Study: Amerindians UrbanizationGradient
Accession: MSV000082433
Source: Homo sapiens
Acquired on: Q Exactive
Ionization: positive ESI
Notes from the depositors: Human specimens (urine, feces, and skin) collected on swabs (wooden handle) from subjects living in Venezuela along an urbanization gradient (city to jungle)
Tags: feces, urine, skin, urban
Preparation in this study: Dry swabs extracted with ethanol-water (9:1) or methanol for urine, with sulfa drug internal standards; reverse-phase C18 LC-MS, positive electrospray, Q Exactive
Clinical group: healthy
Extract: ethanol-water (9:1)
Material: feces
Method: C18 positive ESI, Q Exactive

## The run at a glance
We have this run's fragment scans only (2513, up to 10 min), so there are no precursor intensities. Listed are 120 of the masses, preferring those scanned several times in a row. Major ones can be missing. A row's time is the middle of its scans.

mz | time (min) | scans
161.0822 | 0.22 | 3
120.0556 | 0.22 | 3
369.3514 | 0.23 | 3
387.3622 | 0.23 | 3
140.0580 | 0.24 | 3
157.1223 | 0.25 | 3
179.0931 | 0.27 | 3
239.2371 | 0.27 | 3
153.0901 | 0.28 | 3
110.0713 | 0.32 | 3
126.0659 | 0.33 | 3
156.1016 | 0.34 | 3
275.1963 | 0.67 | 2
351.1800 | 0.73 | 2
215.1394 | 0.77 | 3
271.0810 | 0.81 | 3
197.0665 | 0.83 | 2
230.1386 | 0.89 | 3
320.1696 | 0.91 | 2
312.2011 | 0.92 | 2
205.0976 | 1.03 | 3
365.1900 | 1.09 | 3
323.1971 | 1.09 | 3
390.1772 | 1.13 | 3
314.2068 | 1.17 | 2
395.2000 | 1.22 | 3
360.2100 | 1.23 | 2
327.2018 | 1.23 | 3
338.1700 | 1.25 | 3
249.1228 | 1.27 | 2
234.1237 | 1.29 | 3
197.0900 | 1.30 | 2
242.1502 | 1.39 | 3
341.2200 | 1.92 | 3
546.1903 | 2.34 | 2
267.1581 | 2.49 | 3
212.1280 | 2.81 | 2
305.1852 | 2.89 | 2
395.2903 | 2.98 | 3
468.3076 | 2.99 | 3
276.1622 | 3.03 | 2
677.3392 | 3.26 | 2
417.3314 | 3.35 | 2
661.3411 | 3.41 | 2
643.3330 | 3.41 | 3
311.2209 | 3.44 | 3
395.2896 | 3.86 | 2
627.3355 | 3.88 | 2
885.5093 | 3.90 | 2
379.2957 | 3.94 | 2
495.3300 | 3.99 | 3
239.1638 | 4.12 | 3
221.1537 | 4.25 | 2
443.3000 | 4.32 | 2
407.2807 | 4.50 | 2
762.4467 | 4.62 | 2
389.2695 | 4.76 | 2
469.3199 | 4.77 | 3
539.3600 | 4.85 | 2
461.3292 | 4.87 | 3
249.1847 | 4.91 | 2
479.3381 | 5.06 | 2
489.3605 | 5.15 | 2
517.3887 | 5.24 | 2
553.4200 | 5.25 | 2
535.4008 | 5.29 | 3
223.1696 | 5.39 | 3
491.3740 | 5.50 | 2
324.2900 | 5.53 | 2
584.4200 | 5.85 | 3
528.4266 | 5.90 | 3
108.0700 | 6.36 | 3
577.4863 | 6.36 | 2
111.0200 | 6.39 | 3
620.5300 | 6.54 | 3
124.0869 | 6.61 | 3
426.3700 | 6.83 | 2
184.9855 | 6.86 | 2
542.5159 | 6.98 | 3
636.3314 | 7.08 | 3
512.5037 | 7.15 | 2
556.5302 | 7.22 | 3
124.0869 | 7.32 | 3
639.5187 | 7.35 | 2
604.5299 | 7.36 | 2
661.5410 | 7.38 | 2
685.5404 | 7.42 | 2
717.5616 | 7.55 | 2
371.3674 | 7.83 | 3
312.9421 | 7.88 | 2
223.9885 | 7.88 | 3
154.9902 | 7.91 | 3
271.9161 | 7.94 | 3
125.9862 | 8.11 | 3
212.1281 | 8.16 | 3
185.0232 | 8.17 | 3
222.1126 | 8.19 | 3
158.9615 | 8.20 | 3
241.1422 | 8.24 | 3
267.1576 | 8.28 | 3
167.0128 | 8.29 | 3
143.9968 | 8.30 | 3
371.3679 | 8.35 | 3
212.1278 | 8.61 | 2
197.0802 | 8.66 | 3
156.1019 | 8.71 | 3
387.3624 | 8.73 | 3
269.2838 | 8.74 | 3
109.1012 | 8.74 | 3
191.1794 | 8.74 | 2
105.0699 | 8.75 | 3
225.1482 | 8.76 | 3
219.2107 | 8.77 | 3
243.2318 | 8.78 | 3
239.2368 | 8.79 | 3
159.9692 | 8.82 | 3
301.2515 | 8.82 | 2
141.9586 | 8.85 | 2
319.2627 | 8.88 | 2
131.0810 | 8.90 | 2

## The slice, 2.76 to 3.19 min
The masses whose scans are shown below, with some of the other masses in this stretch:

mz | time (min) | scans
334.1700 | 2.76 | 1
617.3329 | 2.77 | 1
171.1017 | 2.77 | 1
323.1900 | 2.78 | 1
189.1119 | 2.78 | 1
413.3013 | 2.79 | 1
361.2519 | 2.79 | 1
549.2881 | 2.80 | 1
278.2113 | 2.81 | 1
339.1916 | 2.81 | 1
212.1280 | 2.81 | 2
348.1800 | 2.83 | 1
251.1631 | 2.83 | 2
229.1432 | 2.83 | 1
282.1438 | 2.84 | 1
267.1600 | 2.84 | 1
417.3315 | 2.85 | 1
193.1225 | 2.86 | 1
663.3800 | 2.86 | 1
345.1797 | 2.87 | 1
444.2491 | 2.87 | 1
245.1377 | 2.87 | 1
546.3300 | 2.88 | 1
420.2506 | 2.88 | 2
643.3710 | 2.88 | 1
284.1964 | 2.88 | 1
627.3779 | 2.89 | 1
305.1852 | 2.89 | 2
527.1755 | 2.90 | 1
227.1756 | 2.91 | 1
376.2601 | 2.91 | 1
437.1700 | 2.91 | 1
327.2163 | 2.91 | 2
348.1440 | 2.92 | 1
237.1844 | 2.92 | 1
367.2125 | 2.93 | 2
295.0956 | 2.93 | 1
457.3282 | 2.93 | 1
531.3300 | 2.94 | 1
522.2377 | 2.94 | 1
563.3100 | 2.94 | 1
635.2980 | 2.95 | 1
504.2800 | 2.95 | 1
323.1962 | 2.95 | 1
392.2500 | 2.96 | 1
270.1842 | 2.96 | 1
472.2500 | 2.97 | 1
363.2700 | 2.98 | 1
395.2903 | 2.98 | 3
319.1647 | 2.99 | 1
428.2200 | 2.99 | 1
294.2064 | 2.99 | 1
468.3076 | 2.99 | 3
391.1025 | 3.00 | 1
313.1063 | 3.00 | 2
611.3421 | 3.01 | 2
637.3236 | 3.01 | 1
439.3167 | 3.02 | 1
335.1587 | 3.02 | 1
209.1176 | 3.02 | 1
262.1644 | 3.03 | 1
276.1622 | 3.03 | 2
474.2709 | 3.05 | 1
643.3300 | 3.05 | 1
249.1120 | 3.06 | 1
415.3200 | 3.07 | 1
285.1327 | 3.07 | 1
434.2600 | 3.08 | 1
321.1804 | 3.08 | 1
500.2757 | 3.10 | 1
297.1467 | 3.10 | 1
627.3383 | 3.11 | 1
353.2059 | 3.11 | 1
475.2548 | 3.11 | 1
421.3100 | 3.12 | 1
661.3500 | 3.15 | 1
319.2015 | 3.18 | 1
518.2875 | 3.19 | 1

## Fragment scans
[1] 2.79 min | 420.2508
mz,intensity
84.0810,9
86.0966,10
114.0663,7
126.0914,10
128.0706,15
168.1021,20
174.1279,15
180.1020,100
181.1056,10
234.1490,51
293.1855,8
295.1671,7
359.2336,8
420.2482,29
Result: Best ion formula, uncertain: C22H34N3O5+. Confidence 0.76.
Fragment ions: 84.0810 C5H10N+; 86.0966 C5H12N+; 114.0663 C4H8N3O+; 126.0914 C7H12NO+; 128.0706 C6H10NO2+; 168.1021 C9H14NO2+; 174.1279 C12H16N+; 180.1020 C10H14NO2+; 234.1490 C14H20NO2+ (C8H14N2O3 lost); 293.1855 C16H25N2O3+ (C6H9NO2 lost); 295.1671 C15H23N2O4+ (C7H11NO lost); 359.2336 C21H31N2O3+ (CH3NO2 lost); 420.2482 precursor

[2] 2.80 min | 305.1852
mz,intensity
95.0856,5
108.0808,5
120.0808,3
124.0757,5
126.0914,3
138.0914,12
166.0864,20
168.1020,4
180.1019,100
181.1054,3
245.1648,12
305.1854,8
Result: Composition C17H25N2O3+; not identified further. Confidence 0.98.
Fragment ions: 95.0856 C7H11+; 108.0808 C7H10N+ (C10H15NO3 lost); 124.0757 C7H10NO+ (C10H15NO2 lost); 138.0914 C8H12NO+ (C9H13NO2 lost); 166.0864 C9H12NO2+ (C8H13NO lost); 180.1019 C10H14NO2+ (C7H11NO lost); 245.1648 C15H21N2O+ (C2H4O2 lost); 305.1854 precursor

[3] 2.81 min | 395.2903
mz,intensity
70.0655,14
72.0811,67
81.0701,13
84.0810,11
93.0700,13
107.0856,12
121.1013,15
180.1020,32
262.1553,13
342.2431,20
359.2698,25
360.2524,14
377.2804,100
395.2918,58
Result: Composition C22H39N2O4+; not identified further. Confidence 1.00.
Fragment ions: 70.0655 C4H8N+; 72.0811 C4H10N+; 81.0701 C6H9+; 84.0810 C5H10N+; 93.0700 C7H9+; 107.0856 C8H11+; 180.1020 C10H14NO2+; 262.1553 C16H22O3+•; 342.2431 C22H32NO2+ (2 H2O + NH3 lost); 359.2698 C22H35N2O2+ (2 H2O lost); 360.2524 C22H34NO3+ (H2O + NH3 lost); 377.2804 C22H37N2O3+ (H2O lost); 395.2918 precursor

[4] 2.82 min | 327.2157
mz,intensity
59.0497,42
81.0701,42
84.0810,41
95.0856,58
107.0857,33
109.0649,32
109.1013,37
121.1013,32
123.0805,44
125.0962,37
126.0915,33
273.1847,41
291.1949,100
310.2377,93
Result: Precursor loses 2 H2O to 291.1949, 3 H2O to 273.1847. Fragments with one fitting formula: 109.1013 C8H13+, 107.0857 C8H11+, 95.0856 C7H11+, 84.0810 C5H10N+, 81.0701 C6H9+, 59.0497 C3H7O+. Commonly read as 84.0810 (lysine or pipecolate immonium), though other structures fit. Formula: undetermined. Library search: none.

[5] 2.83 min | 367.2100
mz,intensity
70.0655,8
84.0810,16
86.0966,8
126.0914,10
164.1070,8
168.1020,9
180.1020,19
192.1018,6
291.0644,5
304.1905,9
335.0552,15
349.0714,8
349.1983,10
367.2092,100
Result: Precursor loses H2O to 349.1983. Fragments with one fitting formula: 86.0966 C5H12N+, 84.0810 C5H10N+, 70.0655 C4H8N+. Commonly read as 86.0966 (leucine or isoleucine immonium), 84.0810 (lysine or pipecolate immonium), 70.0655 (proline immonium), though other structures fit. Formula: undetermined. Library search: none.

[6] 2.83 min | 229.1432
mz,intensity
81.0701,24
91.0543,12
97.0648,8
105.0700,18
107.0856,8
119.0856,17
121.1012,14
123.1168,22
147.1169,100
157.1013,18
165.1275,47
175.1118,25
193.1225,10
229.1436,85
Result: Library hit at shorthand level: FA 12:2;O2 | C12H20O4 | [M+H]+.
Fragment ions: 81.0701 C6H9+ (C6H12O4 lost); 91.0543 C7H7+; 97.0648 C6H9O+ (C6H12O3 lost); 105.0700 C8H9+; 107.0856 C8H11+ (C4H10O4 lost); 119.0856 C9H11+; 123.1168 C9H15+ (C3H6O4 lost); 147.1169 C11H15+; 157.1013 C12H13+; 165.1275 C11H17O+ (CH2O2 + H2O lost); 175.1118 C12H15O+ (3 H2O lost); 193.1225 C12H17O2+ (2 H2O lost); 229.1436 precursor

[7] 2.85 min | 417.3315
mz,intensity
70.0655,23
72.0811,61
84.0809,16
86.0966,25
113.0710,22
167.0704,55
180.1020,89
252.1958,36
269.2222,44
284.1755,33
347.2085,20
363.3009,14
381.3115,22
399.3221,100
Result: Ion C22H45N2O5+; neutral C22H44N2O5, RDBE 2; structure open.
Fragment ions: 70.0655 C4H8N+; 72.0811 C4H10N+; 84.0809 C5H10N+; 86.0966 C5H12N+; 113.0710 C5H9N2O+; 167.0704 C9H11O3+; 180.1020 C10H14NO2+; 269.2222 C15H29N2O2+ (C7H16O3 lost); 363.3009 C22H39N2O2+ (3 H2O lost); 381.3115 C22H41N2O3+ (2 H2O lost); 399.3221 C22H43N2O4+ (H2O lost)

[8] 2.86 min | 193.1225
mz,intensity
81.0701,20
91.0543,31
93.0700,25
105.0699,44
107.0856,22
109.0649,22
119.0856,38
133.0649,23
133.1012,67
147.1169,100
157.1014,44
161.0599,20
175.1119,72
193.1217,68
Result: Comes out with scan 6, and the two masses fit one molecule, C12H20O4, as [M+H]+ there and [M+H-2H2O]+ here. That would make the ion C12H17O2+.
Fragment ions: 81.0701 C6H9+ (C6H8O2 lost); 91.0543 C7H7+ (C5H10O2 lost); 93.0700 C7H9+ (C5H8O2 lost); 105.0699 C8H9+ (C4H8O2 lost); 107.0856 C8H11+ (C4H6O2 lost); 109.0649 C7H9O+ (C5H8O lost); 119.0856 C9H11+ (C3H6O2 lost); 133.0649 C9H9O+ (C3H8O lost); 147.1169 C11H15+ (CH2O2 lost); 157.1014 C12H13+ (2 H2O lost); 175.1119 C12H15O+ (H2O lost); 193.1217 precursor

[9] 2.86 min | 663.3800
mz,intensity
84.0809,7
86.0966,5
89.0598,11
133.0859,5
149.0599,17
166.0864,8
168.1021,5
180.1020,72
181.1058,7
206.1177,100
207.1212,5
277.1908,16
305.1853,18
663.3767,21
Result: Fragments with one fitting formula: 89.0598 C4H9O2+, 84.0809 C5H10N+. Formula: undetermined. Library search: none.

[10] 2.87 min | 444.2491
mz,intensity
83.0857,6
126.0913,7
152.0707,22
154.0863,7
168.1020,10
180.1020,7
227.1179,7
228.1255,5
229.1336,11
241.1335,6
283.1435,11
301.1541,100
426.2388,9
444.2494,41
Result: Likely formula C24H33N3O5 ([M+H]+, ion C24H34N3O5+). Confidence 0.90.
Fragment ions: 83.0857 C6H11+; 126.0913 C7H12NO+; 152.0707 C8H10NO2+; 154.0863 C8H12NO2+; 168.1020 C9H14NO2+; 180.1020 C10H14NO2+; 227.1179 C14H15N2O+; 229.1336 C14H17N2O+; 241.1335 C15H17N2O+; 283.1435 C17H19N2O2+ (C7H15NO3 lost); 301.1541 C17H21N2O3+ (C7H13NO2 lost); 426.2388 C24H32N3O4+ (H2O lost); 444.2494 precursor

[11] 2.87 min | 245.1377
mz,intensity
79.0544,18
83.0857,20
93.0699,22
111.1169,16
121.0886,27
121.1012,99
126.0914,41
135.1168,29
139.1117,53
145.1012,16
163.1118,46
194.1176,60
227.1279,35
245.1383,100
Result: Likely formula C12H20O5 ([M+H]+, ion C12H21O5+). Confidence 0.89.
Fragment ions: 79.0544 C6H7+ (C6H14O5 lost); 83.0857 C6H11+ (C6H10O5 lost); 93.0699 C7H9+ (C5H12O5 lost); 111.1169 C8H15+ (C4H6O5 lost); 135.1168 C10H15+ (C2H6O5 lost); 139.1117 C9H15O+ (C3H6O4 lost); 145.1012 C11H13+; 163.1118 C11H15O+; 227.1279 C12H19O4+ (H2O lost); 245.1383 precursor
Structure candidates for C12H20O5 [M+H]+, most likely first: Pandangolide 1a, CC1CCCCCC(O)C(=O)C(O)CC(=O)O1: 0.09; 6-[5-(carboxymethyl)oxolan-2-yl]hexanoic acid, O=C(O)CCCCCC1CCC(CC(=O)O)O1: 0.05; O=C(O)CCCCCCCC1OC(=O)CC1O: 0.03; none of these: 0.83

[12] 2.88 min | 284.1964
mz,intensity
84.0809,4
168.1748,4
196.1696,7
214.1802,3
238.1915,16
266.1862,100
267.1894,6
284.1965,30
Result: Composition C14H26N3O3+; not identified further. Confidence 0.97.
Fragment ions: 84.0809 C5H10N+; 196.1696 C12H22NO+ (C2H4N2O2 lost); 238.1915 C13H24N3O+ (CH2O2 lost); 266.1862 C14H24N3O2+ (H2O lost); 284.1965 precursor

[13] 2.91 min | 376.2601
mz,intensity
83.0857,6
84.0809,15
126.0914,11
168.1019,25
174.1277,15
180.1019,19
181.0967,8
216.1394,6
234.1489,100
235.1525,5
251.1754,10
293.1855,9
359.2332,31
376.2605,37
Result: Likely formula C21H33N3O3 ([M+H]+, ion C21H34N3O3+). Confidence 0.91.
Fragment ions: 83.0857 C6H11+; 84.0809 C5H10N+; 126.0914 C7H12NO+; 168.1019 C9H14NO2+; 174.1277 C12H16N+; 180.1019 C10H14NO2+ (C11H20N2O lost); 181.0967 C9H13N2O2+ (C12H21NO lost); 216.1394 C14H18NO+ (C7H16N2O2 lost); 234.1489 C14H20NO2+ (C7H14N2O lost); 251.1754 C14H23N2O2+ (C7H11NO lost); 293.1855 C16H25N2O3+ (C5H9N lost); 359.2332 C21H31N2O3+ (NH3 lost); 376.2605 precursor

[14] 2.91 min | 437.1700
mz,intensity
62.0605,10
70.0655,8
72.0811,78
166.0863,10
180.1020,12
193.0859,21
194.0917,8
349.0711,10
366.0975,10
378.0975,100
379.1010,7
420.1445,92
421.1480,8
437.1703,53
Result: Best ion formula, uncertain: C24H25N2O6+. Confidence 0.82.
Fragment ions: 62.0605 C2H8NO+; 70.0655 C4H8N+; 72.0811 C4H10N+; 166.0863 C9H12NO2+; 180.1020 C10H14NO2+; 193.0859 C11H13O3+; 349.0711 C20H13O6+ (C4H12N2 lost); 366.0975 C20H16NO6+ (C4H9N lost); 378.0975 C21H16NO6+ (C3H9N lost); 420.1445 C24H22NO6+ (NH3 lost); 437.1703 precursor

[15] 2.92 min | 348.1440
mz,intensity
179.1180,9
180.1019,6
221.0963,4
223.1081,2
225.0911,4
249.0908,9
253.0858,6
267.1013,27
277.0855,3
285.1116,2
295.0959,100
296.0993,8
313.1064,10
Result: Likely formula C18H18O6 ([M+NH4]+, ion C18H22NO6+). Confidence 0.97.
Fragment ions: 180.1019 C10H14NO2+ (C8H8O4 lost); 221.0963 C16H13O+; 225.0911 C15H13O2+ (C3H9NO4 lost); 249.0908 C17H13O2+; 253.0858 C16H13O3+; 267.1013 C17H15O3+; 295.0959 C18H15O4+ (2 H2O + NH3 lost); 313.1064 C18H17O5+ (H2O + NH3 lost)
Structure candidates for C18H18O6 [M+NH4]+, most likely first: O=C(O)CCc1ccc(O)c(-c2cc(CCC(=O)O)ccc2O)c1: 0.21; 2,2-bis(3-hydroxyphenyl)hexanedioic acid, O=C(O)CCCC(C(=O)O)(c1cccc(O)c1)c1cccc(O)c1: 0.05; none of these: 0.74

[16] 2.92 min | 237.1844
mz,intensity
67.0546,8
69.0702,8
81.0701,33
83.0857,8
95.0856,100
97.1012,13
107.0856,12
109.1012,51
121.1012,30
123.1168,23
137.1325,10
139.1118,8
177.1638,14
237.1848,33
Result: Likely formula C15H24O2 ([M+H]+, ion C15H25O2+). Confidence 0.87.
Fragment ions: 67.0546 C5H7+ (C10H18O2 lost); 69.0702 C5H9+ (C10H16O2 lost); 81.0701 C6H9+ (C9H16O2 lost); 83.0857 C6H11+ (C9H14O2 lost); 95.0856 C7H11+ (C8H14O2 lost); 97.1012 C7H13+ (C8H12O2 lost); 107.0856 C8H11+ (C7H14O2 lost); 109.1012 C8H13+ (C7H12O2 lost); 123.1168 C9H15+ (C6H10O2 lost); 137.1325 C10H17+ (C5H8O2 lost); 139.1118 C9H15O+ (C6H10O lost); 177.1638 C13H21+ (C2H4O2 lost); 237.1848 precursor

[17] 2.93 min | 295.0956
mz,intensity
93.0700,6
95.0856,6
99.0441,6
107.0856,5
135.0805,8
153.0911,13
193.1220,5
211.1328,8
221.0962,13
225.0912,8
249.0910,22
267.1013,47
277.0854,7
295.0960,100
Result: Comes out with scan 15, and together they fit one molecule, C18H18O6, as [M+NH4]+ there and [M+H-2H2O]+ here. From this scan alone: Precursor loses H2O to 277.0854, CO to 267.1013, CH2O2 to 249.0910, C2H2O3 to 221.0962. Fragments with one fitting formula: 107.0856 C8H11+, 95.0856 C7H11+, 93.0700 C7H9+. Tentative formulas, best first: C10H19N2O6S+ 0.22; C13H16ClN4O2+ 0.14. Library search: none.

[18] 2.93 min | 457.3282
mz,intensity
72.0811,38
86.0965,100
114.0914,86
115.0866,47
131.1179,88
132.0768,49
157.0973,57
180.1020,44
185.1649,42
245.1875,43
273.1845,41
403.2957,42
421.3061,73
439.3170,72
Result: Likely formula C24H44N2O6 ([M+H]+, ion C24H45N2O6+). Confidence 0.83.
Fragment ions: 72.0811 C4H10N+; 86.0965 C5H12N+; 114.0914 C6H12NO+; 115.0866 C5H11N2O+; 131.1179 C6H15N2O+; 157.0973 C7H13N2O2+; 180.1020 C10H14NO2+; 185.1649 C10H21N2O+; 245.1875 C12H25N2O3+; 403.2957 C24H39N2O3+ (3 H2O lost); 421.3061 C24H41N2O4+ (2 H2O lost); 439.3170 C24H43N2O5+ (H2O lost)

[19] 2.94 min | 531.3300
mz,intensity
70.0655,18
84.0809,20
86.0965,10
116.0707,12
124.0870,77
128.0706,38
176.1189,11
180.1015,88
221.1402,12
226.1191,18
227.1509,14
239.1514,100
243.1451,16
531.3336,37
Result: Fragments with one fitting formula: 116.0707 C5H10NO2+, 86.0965 C5H12N+, 84.0809 C5H10N+, 70.0655 C4H8N+. Commonly read as 84.0809 (lysine or pipecolate immonium), 70.0655 (proline immonium), though other structures fit. Formula: undetermined. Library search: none.

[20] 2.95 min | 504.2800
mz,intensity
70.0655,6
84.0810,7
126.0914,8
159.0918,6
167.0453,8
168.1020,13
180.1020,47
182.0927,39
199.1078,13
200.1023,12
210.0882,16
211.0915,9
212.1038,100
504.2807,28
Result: Best ion formula, uncertain: C20H38N7O8+. This spectrum alone may not be enough to confirm it. Confidence 0.68.
Fragment ions: 70.0655 C4H8N+; 84.0810 C5H10N+; 126.0914 C7H12NO+; 159.0918 C10H11N2+; 167.0453 C7H7N2O3+; 168.1020 C9H14NO2+; 180.1020 C10H14NO2+; 182.0927 C8H12N3O2+; 199.1078 C9H15N2O3+; 200.1023 C8H14N3O3+; 210.0882 C9H12N3O3+; 212.1038 C9H14N3O3+; 504.2807 precursor

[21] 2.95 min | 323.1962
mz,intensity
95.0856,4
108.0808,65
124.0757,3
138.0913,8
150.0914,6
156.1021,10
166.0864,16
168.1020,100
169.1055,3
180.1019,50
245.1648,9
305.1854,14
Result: Best ion formula, uncertain: C17H27N2O4+. Confidence 0.64.
Fragment ions: 108.0808 C7H10N+; 138.0913 C8H12NO+ (C9H15NO3 lost); 150.0914 C9H12NO+ (C8H15NO3 lost); 156.1021 C8H14NO2+ (C9H13NO2 lost); 166.0864 C9H12NO2+ (C8H15NO2 lost); 168.1020 C9H14NO2+ (C8H13NO2 lost); 180.1019 C10H14NO2+ (C7H13NO2 lost); 245.1648 C15H21N2O+ (C2H6O3 lost); 305.1854 C17H25N2O3+ (H2O lost)

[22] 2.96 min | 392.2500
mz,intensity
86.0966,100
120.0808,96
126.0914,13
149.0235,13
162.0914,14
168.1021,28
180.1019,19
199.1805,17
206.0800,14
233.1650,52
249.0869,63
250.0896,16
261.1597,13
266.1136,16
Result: Fragments with one fitting formula: 120.0808 C8H10N+, 86.0966 C5H12N+. Commonly read as 120.0808 (phenylalanine immonium), 86.0966 (leucine or isoleucine immonium), though other structures fit. Formula: undetermined. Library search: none.

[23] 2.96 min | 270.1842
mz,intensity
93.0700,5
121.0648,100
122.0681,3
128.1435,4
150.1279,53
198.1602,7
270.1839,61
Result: Likely formula C18H23NO ([M+H]+, ion C18H24NO+). Confidence 0.83.
Fragment ions: 93.0700 C7H9+ (C11H15NO lost); 121.0648 C8H9O+ (C10H15N lost); 150.1279 C10H16N+ (C8H8O lost); 270.1839 precursor
Structure candidates for C18H23NO [M+H]+, most likely first: 4-[2-(4-phenylbutylamino)ethyl]phenol, Oc1ccc(CCNCCCCc2ccccc2)cc1: 0.43; none of these: 0.57

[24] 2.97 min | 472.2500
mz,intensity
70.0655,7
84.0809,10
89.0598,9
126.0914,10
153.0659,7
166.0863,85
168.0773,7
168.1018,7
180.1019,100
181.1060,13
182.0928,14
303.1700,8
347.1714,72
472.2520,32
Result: Fragments with one fitting formula: 89.0598 C4H9O2+, 84.0809 C5H10N+, 70.0655 C4H8N+. Tentative formulas, best first: C18H38N3O11+ 0.10. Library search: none.

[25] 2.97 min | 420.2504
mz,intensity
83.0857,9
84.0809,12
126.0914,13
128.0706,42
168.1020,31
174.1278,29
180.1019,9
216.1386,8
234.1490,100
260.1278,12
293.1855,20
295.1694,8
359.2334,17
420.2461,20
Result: Best ion formula, uncertain: C22H34N3O5+. Confidence 0.76.
Fragment ions: 83.0857 C6H11+; 84.0809 C5H10N+; 126.0914 C7H12NO+; 128.0706 C6H10NO2+; 168.1020 C9H14NO2+; 174.1278 C12H16N+; 180.1019 C10H14NO2+; 216.1386 C14H18NO+; 234.1490 C14H20NO2+ (C8H14N2O3 lost); 260.1278 C15H18NO3+ (C7H16N2O2 lost); 293.1855 C16H25N2O3+ (C6H9NO2 lost); 295.1694 C20H23O2+; 359.2334 C21H31N2O3+ (CH3NO2 lost); 420.2461 precursor

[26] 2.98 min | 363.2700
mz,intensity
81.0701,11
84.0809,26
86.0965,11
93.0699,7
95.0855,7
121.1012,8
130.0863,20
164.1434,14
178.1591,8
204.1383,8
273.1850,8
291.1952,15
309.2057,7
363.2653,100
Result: Fragments with one fitting formula: 95.0855 C7H11+, 93.0699 C7H9+, 86.0965 C5H12N+, 84.0809 C5H10N+, 81.0701 C6H9+. Commonly read as 86.0965 (leucine or isoleucine immonium), 84.0809 (lysine or pipecolate immonium), though other structures fit. Formula: undetermined. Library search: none.

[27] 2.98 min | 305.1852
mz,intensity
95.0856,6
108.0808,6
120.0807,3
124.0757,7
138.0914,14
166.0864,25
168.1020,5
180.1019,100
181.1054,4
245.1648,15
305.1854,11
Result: Composition C17H25N2O3+; not identified further. Confidence 0.98.
Fragment ions: 95.0856 C7H11+; 108.0808 C7H10N+ (C10H15NO3 lost); 124.0757 C7H10NO+ (C10H15NO2 lost); 138.0914 C8H12NO+ (C9H13NO2 lost); 166.0864 C9H12NO2+ (C8H13NO lost); 168.1020 C9H14NO2+ (C8H11NO lost); 180.1019 C10H14NO2+ (C7H11NO lost); 245.1648 C15H21N2O+ (C2H4O2 lost); 305.1854 precursor

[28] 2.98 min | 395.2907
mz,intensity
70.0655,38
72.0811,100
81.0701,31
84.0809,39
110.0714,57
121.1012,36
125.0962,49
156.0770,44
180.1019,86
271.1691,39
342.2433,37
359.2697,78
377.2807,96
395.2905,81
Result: Likely formula C22H38N2O4 ([M+H]+, ion C22H39N2O4+). Confidence 0.85.
Fragment ions: 70.0655 C4H8N+; 72.0811 C4H10N+; 81.0701 C6H9+; 84.0809 C5H10N+; 125.0962 C8H13O+; 180.1019 C10H14NO2+; 342.2433 C22H32NO2+ (2 H2O + NH3 lost); 359.2697 C22H35N2O2+ (2 H2O lost); 377.2807 C22H37N2O3+ (H2O lost); 395.2905 precursor

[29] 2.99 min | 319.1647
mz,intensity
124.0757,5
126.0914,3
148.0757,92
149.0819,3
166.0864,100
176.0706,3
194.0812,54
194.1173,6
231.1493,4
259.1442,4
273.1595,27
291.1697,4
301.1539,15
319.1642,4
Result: Likely formula C17H22N2O4 ([M+H]+, ion C17H23N2O4+). Confidence 0.96.
Fragment ions: 124.0757 C7H10NO+ (C10H13NO3 lost); 148.0757 C9H10NO+ (C8H13NO3 lost); 166.0864 C9H12NO2+ (C8H11NO2 lost); 194.0812 C10H12NO3+ (C7H11NO lost); 194.1173 C11H16NO2+ (C6H7NO2 lost); 231.1493 C14H19N2O+ (C3H4O3 lost); 273.1595 C16H21N2O2+ (CH2O2 lost); 301.1539 C17H21N2O3+ (H2O lost); 319.1642 precursor

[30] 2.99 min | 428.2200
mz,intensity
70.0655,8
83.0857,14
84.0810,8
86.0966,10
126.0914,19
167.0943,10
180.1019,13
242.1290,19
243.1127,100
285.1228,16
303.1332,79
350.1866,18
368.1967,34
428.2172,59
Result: Best ion formula, uncertain: C23H30N3O5+. This scan alone may not settle the call. Confidence 0.71.
Fragment ions: 70.0655 C4H8N+; 83.0857 C6H11+; 84.0810 C5H10N+; 86.0966 C5H12N+; 126.0914 C7H12NO+; 167.0943 C9H13NO2+•; 180.1019 C10H14NO2+; 242.1290 C14H16N3O+ (C9H14O4 lost); 243.1127 C14H15N2O2+ (C9H15NO3 lost); 285.1228 C16H17N2O3+ (C7H13NO2 lost); 303.1332 C16H19N2O4+ (C7H11NO lost); 350.1866 C21H24N3O2+ (C2H6O3 lost); 368.1967 C21H26N3O3+ (C2H4O2 lost); 428.2172 precursor

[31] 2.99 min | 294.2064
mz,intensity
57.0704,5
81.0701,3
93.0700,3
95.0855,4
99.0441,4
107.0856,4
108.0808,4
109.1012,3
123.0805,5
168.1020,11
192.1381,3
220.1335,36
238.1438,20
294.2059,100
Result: Likely formula C17H27NO3 ([M+H]+, ion C17H28NO3+). Confidence 0.88.
Fragment ions: 57.0704 C4H9+; 81.0701 C6H9+; 93.0700 C7H9+; 95.0855 C7H11+ (C10H17NO3 lost); 99.0441 C5H7O2+ (C12H21NO lost); 107.0856 C8H11+ (C9H17NO3 lost); 108.0808 C7H10N+ (C10H18O3 lost); 109.1012 C8H13+ (C9H15NO3 lost); 123.0805 C8H11O+ (C9H17NO2 lost); 168.1020 C9H14NO2+ (C8H14O lost); 192.1381 C12H18NO+ (C5H10O2 lost); 220.1335 C13H18NO2+ (C4H10O lost); 238.1438 C13H20NO3+ (C4H8 lost); 294.2059 precursor

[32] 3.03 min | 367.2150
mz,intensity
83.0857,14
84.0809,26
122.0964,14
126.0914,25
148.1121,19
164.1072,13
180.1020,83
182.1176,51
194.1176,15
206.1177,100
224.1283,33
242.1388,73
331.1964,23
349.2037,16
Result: Precursor loses H2O to 349.2037. Fragments with one fitting formula: 148.1121 C10H14N+, 122.0964 C8H12N+, 84.0809 C5H10N+, 83.0857 C6H11+. Commonly read as 84.0809 (lysine or pipecolate immonium), though other structures fit. Formula: undetermined. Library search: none.

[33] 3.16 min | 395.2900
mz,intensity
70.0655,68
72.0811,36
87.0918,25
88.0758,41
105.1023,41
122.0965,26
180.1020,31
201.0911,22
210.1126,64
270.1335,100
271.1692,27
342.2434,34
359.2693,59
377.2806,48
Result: Likely formula C22H38N2O4 ([M+H]+, ion C22H39N2O4+). This scan alone may not settle the call. Confidence 0.83.
Fragment ions: 70.0655 C4H8N+; 72.0811 C4H10N+; 87.0918 C4H11N2+; 88.0758 C4H10NO+; 105.1023 C4H13N2O+; 122.0965 C8H12N+; 180.1020 C10H14NO2+; 201.0911 C13H13O2+; 210.1126 C11H16NO3+ (C11H23NO lost); 342.2434 C22H32NO2+ (2 H2O + NH3 lost); 359.2693 C22H35N2O2+ (2 H2O lost); 377.2806 C22H37N2O3+ (H2O lost)

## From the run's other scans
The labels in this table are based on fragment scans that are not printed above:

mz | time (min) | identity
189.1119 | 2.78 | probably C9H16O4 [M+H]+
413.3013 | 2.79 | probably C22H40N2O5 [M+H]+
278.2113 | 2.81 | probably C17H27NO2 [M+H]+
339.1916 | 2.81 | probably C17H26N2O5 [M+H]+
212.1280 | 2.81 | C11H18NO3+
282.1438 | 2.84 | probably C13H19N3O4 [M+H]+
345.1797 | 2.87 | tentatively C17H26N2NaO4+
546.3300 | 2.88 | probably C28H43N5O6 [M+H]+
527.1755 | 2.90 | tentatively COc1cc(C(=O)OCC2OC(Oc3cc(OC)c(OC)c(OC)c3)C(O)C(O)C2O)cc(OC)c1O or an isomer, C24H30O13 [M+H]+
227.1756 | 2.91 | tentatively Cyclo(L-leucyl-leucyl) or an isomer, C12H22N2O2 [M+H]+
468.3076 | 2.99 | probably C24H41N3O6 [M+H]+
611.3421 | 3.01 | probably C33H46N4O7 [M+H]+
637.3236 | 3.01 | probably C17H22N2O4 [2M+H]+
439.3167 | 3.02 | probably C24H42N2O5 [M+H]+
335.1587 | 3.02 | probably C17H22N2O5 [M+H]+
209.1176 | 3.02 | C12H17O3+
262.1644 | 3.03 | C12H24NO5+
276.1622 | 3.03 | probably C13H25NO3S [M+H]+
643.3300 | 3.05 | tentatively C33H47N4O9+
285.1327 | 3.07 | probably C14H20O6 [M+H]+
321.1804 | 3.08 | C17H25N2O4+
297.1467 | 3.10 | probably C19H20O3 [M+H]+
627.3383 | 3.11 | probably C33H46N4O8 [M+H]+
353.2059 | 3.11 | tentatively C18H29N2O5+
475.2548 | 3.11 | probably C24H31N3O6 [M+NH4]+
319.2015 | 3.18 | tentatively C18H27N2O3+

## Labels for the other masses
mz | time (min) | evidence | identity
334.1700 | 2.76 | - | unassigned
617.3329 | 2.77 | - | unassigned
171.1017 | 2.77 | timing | probably [M+H-H2O]+ of the molecule that gives 189.1119 (C9H16O4)
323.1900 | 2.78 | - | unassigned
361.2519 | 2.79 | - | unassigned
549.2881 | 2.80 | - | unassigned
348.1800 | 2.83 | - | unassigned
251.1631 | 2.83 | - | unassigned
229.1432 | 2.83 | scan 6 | putatively FA 12:2;O2, C12H20O4 [M+H]+
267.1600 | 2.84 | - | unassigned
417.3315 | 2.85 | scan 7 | C22H45N2O5+
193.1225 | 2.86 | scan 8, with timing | probably [M+H-2H2O]+ of the molecule that gives 229.1432 (putatively FA 12:2;O2)
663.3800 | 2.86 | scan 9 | unassigned
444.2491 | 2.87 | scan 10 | probably C24H33N3O5 [M+H]+
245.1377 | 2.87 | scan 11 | probably C12H20O5 [M+H]+
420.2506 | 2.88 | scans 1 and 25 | tentatively C22H34N3O5+
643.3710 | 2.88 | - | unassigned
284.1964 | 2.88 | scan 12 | C14H26N3O3+
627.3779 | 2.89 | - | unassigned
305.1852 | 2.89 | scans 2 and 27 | C17H25N2O3+
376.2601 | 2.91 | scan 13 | probably C21H33N3O3 [M+H]+
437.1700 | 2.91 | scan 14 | tentatively C24H25N2O6+
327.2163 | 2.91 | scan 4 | unassigned
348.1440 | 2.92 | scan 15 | probably C18H18O6 [M+NH4]+
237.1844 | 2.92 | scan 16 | probably C15H24O2 [M+H]+
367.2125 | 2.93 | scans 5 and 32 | unassigned
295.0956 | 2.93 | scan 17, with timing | probably [M+H-2H2O]+ of the molecule that gives 348.1440 (C18H18O6)
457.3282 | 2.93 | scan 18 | probably C24H44N2O6 [M+H]+
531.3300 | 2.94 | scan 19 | unassigned
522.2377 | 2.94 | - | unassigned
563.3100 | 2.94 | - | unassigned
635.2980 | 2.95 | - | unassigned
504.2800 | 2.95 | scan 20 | tentatively C20H38N7O8+
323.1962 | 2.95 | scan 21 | tentatively C17H27N2O4+
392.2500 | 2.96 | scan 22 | unassigned
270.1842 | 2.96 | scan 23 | probably C18H23NO [M+H]+
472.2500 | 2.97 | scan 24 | unassigned
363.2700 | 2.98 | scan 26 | unassigned
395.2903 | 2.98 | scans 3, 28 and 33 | probably C22H38N2O4 [M+H]+
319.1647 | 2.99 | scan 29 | probably C17H22N2O4 [M+H]+
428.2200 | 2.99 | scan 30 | tentatively C23H30N3O5+
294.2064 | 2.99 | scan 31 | probably C17H27NO3 [M+H]+
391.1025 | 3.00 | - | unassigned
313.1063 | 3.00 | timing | probably [M+H-H2O]+ of the molecule that gives 348.1440 (C18H18O6)
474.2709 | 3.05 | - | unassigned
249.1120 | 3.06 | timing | probably [M+H-2H2O]+ of the molecule that gives 285.1327 (C14H20O6)
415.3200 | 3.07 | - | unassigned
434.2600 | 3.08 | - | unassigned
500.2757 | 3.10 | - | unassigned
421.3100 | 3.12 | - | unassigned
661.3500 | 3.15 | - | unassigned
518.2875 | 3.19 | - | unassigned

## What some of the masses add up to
- At 2.78 min, 2 masses probably come from one molecule, C9H16O4: 189.1119 [M+H]+ and 171.1017 [M+H-H2O]+.
- At 2.83 min, 2 masses probably come from one molecule, putatively FA 12:2;O2 (C12H20O4): 229.1432 [M+H]+ and 193.1225 [M+H-2H2O]+.
- At 2.92 min, 3 masses probably come from one molecule, C18H18O6: 348.1440 [M+NH4]+, 313.1063 [M+H-H2O]+ and 295.0956 [M+H-2H2O]+.
- At 3.07 min, 2 masses probably come from one molecule, C14H20O6: 285.1327 [M+H]+ and 249.1120 [M+H-2H2O]+.